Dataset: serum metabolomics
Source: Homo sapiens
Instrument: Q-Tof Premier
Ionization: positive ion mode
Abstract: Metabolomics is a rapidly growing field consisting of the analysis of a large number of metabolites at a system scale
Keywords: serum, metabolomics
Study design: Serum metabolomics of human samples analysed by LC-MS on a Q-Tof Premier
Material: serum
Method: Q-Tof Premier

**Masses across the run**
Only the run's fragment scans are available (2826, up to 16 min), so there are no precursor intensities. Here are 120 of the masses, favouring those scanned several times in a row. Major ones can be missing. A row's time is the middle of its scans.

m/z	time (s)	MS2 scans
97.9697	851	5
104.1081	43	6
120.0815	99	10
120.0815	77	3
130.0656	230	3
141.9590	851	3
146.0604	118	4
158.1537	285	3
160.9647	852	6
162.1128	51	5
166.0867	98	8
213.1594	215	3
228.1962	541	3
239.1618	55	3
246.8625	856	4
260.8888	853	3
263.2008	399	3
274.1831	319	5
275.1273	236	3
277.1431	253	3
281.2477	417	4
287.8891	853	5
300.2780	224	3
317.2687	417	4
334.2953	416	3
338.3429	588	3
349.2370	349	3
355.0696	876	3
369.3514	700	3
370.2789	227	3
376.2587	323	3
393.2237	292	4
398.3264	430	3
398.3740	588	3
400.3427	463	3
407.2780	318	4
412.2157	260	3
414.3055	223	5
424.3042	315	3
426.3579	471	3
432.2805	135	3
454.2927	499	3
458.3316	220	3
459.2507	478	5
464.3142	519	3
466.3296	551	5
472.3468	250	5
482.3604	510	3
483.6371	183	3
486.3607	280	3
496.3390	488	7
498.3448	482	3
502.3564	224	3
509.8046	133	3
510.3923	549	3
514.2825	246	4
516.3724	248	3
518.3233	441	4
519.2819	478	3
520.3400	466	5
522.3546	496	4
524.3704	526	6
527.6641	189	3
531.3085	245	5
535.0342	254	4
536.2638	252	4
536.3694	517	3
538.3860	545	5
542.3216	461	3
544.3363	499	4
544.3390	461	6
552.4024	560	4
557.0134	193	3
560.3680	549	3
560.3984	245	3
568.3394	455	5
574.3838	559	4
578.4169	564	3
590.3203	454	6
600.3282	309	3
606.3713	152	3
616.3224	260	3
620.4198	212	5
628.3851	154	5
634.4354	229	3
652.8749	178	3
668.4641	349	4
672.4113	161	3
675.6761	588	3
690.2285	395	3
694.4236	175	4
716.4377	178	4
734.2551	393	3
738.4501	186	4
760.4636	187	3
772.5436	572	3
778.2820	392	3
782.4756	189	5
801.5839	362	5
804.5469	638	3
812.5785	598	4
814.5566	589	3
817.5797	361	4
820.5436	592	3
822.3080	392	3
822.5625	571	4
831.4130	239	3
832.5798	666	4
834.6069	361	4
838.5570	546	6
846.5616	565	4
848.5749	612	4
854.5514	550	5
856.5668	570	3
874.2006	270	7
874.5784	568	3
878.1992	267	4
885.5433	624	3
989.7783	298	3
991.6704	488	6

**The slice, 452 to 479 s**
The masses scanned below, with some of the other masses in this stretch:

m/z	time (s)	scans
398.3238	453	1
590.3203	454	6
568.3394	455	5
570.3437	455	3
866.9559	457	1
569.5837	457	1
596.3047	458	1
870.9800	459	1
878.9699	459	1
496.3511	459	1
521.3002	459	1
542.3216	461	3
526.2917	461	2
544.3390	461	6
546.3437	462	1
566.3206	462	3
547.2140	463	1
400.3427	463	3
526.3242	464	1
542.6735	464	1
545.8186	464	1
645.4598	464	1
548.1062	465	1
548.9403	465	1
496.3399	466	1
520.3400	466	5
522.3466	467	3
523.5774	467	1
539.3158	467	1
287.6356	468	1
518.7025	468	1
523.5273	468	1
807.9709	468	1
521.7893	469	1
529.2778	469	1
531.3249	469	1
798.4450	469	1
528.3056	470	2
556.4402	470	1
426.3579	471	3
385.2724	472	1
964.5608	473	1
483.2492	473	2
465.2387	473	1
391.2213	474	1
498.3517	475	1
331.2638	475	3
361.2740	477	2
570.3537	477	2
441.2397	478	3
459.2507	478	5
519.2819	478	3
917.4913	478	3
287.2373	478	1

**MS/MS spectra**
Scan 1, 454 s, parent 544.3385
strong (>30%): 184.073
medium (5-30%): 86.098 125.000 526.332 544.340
A weak lead: LPC 20:4, C28H50NO7P, [M+H]+. (p = 0.52).
Peaks:
544.340 = C28H51NO7P+ (precursor)
526.332 = C28H49NO6P+
184.073 = C5H15NO4P+
125.000 = C2H6O4P+
86.098 = C5H12N+

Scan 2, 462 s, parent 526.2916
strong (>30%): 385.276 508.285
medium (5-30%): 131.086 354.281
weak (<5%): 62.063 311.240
lysophosphatidylethanolamine; LPE 22:6; C27H44NO7P; [M+H]+.
Peaks:
508.285 = C27H43NO6P+
385.276 = C25H37O3+
311.240 = C22H31O+
131.086 = C10H11+

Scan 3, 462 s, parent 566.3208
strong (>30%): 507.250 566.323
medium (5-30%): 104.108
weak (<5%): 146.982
Comes out with scan 1, and together they fit one molecule, C28H50NO7P, as [M+H]+ there and [M+Na]+ here. Likely the lipid LPC 20:4 (C28H50NO7P, [M+Na]+). (p = 0.88).
Peaks:
566.323 = C28H50NNaO7P+ (precursor)
507.250 = C25H41NaO7P+
146.982 = C2H5NaO4P+
104.108 = C5H14NO+

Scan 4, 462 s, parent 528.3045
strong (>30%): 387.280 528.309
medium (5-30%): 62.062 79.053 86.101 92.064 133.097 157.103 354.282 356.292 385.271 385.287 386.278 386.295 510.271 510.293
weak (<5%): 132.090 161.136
By mass alone: 157.103 C12H13+, 133.097 C5H13N2O2+.

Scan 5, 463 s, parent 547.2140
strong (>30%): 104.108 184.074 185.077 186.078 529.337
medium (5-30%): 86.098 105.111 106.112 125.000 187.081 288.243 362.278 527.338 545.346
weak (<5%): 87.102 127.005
By mass alone: 104.108 C5H14NO+, 86.098 C5H12N+. Commonly read as 104.108 (choline), though other structures fit.

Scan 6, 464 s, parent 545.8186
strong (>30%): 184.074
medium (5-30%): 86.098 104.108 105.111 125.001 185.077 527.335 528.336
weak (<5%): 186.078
By mass alone: 104.108 C5H14NO+, 86.098 C5H12N+. Commonly read as 104.108 (choline), though other structures fit.

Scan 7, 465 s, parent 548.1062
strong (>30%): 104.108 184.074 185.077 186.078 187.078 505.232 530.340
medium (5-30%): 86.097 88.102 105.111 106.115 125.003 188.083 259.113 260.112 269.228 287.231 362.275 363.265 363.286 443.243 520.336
By mass alone: 104.108 C5H14NO+, 86.097 C5H12N+. Commonly read as 104.108 (choline), though other structures fit.

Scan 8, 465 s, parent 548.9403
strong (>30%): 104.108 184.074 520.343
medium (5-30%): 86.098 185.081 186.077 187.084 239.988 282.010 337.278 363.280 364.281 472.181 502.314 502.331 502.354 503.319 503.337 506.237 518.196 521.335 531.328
By mass alone: 104.108 C5H14NO+, 86.098 C5H12N+. Commonly read as 104.108 (choline), though other structures fit.

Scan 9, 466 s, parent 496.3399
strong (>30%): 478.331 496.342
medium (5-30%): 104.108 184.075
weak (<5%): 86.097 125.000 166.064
Lipid: LPC 16:0 (C24H50NO7P, [M+H]+).
Peaks:
496.342 = C24H51NO7P+ (precursor)
478.331 = C24H49NO6P+
184.075 = C5H15NO4P+
166.064 = C5H13NO3P+
125.000 = C2H6O4P+
104.108 = C5H14NO+
86.097 = C5H12N+

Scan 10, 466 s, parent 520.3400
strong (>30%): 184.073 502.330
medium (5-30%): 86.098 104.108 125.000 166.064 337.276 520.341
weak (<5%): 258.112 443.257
Lipid: LPC 18:2 (C26H50NO7P, [M+H]+). Double-bond position and branching are not determined.
Peaks:
520.341 = C26H51NO7P+ (precursor)
502.330 = C26H49NO6P+
443.257 = C23H40O6P+
337.276 = C21H37O3+
184.073 = C5H15NO4P+
166.064 = C5H13NO3P+
125.000 = C2H6O4P+
104.108 = C5H14NO+
86.098 = C5H12N+

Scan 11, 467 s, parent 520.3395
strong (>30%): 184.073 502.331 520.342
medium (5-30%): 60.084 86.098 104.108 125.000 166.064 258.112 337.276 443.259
lysophosphatidylcholine; LPC 18:2; C26H50NO7P; [M+H]+.
Peaks:
520.342 = C26H51NO7P+ (precursor)
502.331 = C26H49NO6P+
443.259 = C23H40O6P+
337.276 = C21H37O3+
184.073 = C5H15NO4P+
166.064 = C5H13NO3P+
125.000 = C2H6O4P+
104.108 = C5H14NO+
86.098 = C5H12N+

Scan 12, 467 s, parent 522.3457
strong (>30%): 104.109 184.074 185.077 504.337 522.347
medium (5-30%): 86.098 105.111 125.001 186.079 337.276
Likely the lipid LPC 18:2 (C26H50NO7P, [M+H]+). The selected precursor is its M+2 isotope peak. (p = 0.79)

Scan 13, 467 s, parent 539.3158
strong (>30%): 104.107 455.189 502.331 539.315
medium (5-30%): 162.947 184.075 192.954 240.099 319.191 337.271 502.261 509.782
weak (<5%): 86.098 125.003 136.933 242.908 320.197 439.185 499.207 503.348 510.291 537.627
By mass alone: 104.107 C5H14NO+, 86.098 C5H12N+. Commonly read as 104.107 (choline), though other structures fit.

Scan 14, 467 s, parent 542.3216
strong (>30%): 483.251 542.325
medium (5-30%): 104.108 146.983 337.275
Likely formula C26H50NO7P ([M+Na]+, ion C26H50NNaO7P+). (p = 0.97). Class: Glycerophospholipids.
Peaks:
542.325 = C26H50NNaO7P+ (precursor)
483.251 = C23H41NaO7P+
146.983 = C2H5NaO4P+
104.108 = C5H14NO+

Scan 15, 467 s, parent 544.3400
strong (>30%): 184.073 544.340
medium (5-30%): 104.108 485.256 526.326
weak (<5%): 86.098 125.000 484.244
Appears at about the same time as scan 3, and together they fit one molecule, C28H50NO7P, as [M+Na]+ there and [M+H]+ here. lysophosphatidylcholine; LPC 20:4; C28H50NO7P; [M+H]+. Double-bond position and branching are not determined.
Peaks:
544.340 = C28H51NO7P+ (precursor)
184.073 = C5H15NO4P+
125.000 = C2H6O4P+
104.108 = C5H14NO+
86.098 = C5H12N+

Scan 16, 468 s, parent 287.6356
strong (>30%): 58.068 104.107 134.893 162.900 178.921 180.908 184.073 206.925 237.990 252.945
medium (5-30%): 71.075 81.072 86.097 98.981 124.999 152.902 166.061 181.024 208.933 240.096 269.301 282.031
By mass alone: 86.097 C5H12N+.

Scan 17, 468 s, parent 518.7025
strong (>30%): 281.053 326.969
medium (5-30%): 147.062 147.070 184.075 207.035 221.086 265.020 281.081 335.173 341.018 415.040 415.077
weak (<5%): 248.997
Reads as siloxane background ion. (p = 0.95)

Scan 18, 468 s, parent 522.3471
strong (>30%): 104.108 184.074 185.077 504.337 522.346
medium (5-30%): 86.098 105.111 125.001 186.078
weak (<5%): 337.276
A weak lead: LPC 18:2, C26H50NO7P, [M+H]+. The selected precursor is its M+2 isotope peak. (p = 0.67)

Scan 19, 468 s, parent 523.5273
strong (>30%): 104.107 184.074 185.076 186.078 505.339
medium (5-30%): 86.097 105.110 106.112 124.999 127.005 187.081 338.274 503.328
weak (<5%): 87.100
By mass alone: 104.107 C5H14NO+, 86.097 C5H12N+. Commonly read as 104.107 (choline), though other structures fit.

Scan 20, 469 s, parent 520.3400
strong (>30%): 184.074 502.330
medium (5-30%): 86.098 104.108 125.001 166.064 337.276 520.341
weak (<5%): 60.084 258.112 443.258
Lipid: LPC 18:2 (C26H50NO7P, [M+H]+).
Peaks:
520.341 = C26H51NO7P+ (precursor)
502.330 = C26H49NO6P+
443.258 = C23H40O6P+
337.276 = C21H37O3+
184.074 = C5H15NO4P+
166.064 = C5H13NO3P+
125.001 = C2H6O4P+
104.108 = C5H14NO+

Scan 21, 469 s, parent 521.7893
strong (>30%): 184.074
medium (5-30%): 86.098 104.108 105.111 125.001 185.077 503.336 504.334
By mass alone: 104.108 C5H14NO+, 86.098 C5H12N+. Commonly read as 104.108 (choline), though other structures fit.

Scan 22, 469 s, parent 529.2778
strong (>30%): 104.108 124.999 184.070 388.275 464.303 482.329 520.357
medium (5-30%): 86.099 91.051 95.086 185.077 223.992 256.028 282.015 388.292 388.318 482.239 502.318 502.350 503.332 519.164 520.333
By mass alone: 104.108 C5H14NO+, 95.086 C7H11+. Commonly read as 104.108 (choline), though other structures fit.

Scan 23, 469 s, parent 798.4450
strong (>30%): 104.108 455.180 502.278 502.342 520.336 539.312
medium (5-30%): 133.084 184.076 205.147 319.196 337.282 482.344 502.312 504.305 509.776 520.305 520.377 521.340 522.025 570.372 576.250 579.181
By mass alone: 104.108 C5H14NO+. Commonly read as 104.108 (choline), though other structures fit.

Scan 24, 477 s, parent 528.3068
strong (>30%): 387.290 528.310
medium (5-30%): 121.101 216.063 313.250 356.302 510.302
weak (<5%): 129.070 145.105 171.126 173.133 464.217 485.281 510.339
LPE 22:5, C27H46NO7P, [M+H]+; lysophosphatidylethanolamine by its class-specific fragments.
Peaks:
528.310 = C27H47NO7P+ (precursor)
510.302 = C27H45NO6P+
387.290 = C25H39O3+
216.063 = C5H15NO6P+
173.133 = C13H17+
129.070 = C10H9+
121.101 = C9H13+

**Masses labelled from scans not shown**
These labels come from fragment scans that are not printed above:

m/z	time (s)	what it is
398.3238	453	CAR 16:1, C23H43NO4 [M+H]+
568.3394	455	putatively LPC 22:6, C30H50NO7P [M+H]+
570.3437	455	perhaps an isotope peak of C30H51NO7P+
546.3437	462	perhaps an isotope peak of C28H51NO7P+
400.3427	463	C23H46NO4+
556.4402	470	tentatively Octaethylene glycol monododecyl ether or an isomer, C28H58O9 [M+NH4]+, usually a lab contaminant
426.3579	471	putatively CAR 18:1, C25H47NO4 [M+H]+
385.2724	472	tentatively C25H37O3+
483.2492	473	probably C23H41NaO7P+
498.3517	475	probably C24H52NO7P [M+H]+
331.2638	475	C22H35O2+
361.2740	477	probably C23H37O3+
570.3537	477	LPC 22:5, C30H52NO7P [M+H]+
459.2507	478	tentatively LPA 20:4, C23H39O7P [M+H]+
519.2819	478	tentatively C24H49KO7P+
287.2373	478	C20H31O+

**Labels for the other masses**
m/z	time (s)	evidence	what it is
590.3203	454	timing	probably [M+Na]+ of the molecule that gives 568.3394 (putatively LPC 22:6)
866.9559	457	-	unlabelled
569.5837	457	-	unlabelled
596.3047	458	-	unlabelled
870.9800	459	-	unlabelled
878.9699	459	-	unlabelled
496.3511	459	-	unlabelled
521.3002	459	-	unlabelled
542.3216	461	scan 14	probably C26H50NO7P [M+Na]+
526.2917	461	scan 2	LPE 22:6, C27H44NO7P [M+H]+
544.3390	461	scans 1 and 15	LPC 20:4, C28H50NO7P [M+H]+
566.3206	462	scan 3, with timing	probably [M+Na]+ of the molecule that gives 544.3390 (LPC 20:4)
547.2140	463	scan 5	unlabelled
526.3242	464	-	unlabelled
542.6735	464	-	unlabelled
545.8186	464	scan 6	unlabelled
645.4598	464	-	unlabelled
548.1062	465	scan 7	unlabelled
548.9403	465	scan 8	unlabelled
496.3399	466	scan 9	LPC 16:0, C24H50NO7P [M+H]+
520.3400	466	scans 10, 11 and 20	LPC 18:2, C26H50NO7P [M+H]+
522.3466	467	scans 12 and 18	perhaps an isotope peak of C26H51NO7P+
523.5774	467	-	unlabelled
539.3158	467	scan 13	unlabelled
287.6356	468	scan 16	unlabelled
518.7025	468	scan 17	probably a siloxane background ion
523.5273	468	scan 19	unlabelled
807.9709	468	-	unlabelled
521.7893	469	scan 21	unlabelled
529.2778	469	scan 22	unlabelled
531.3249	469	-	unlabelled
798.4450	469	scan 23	unlabelled
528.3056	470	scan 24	LPE 22:5, C27H46NO7P [M+H]+
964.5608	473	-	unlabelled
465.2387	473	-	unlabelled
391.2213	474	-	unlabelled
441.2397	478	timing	probably [M+H-H2O]+ of the molecule that gives 459.2507 (tentatively LPA 20:4)
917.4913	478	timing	probably [2M+H]+ of the molecule that gives 459.2507 (tentatively LPA 20:4)

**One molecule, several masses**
- At 455 s, 2 masses probably come from one molecule, putatively LPC 22:6 (C30H50NO7P): 568.3394 [M+H]+ and 590.3203 [M+Na]+.
- At 461 s, 2 masses probably come from one molecule, LPC 20:4 (C28H50NO7P): 544.3390 [M+H]+ and 566.3206 [M+Na]+.
- At 478 s, 3 masses probably come from one molecule, tentatively LPA 20:4 (C23H39O7P): 459.2507 [M+H]+, 441.2397 [M+H-H2O]+ and 917.4913 [2M+H]+.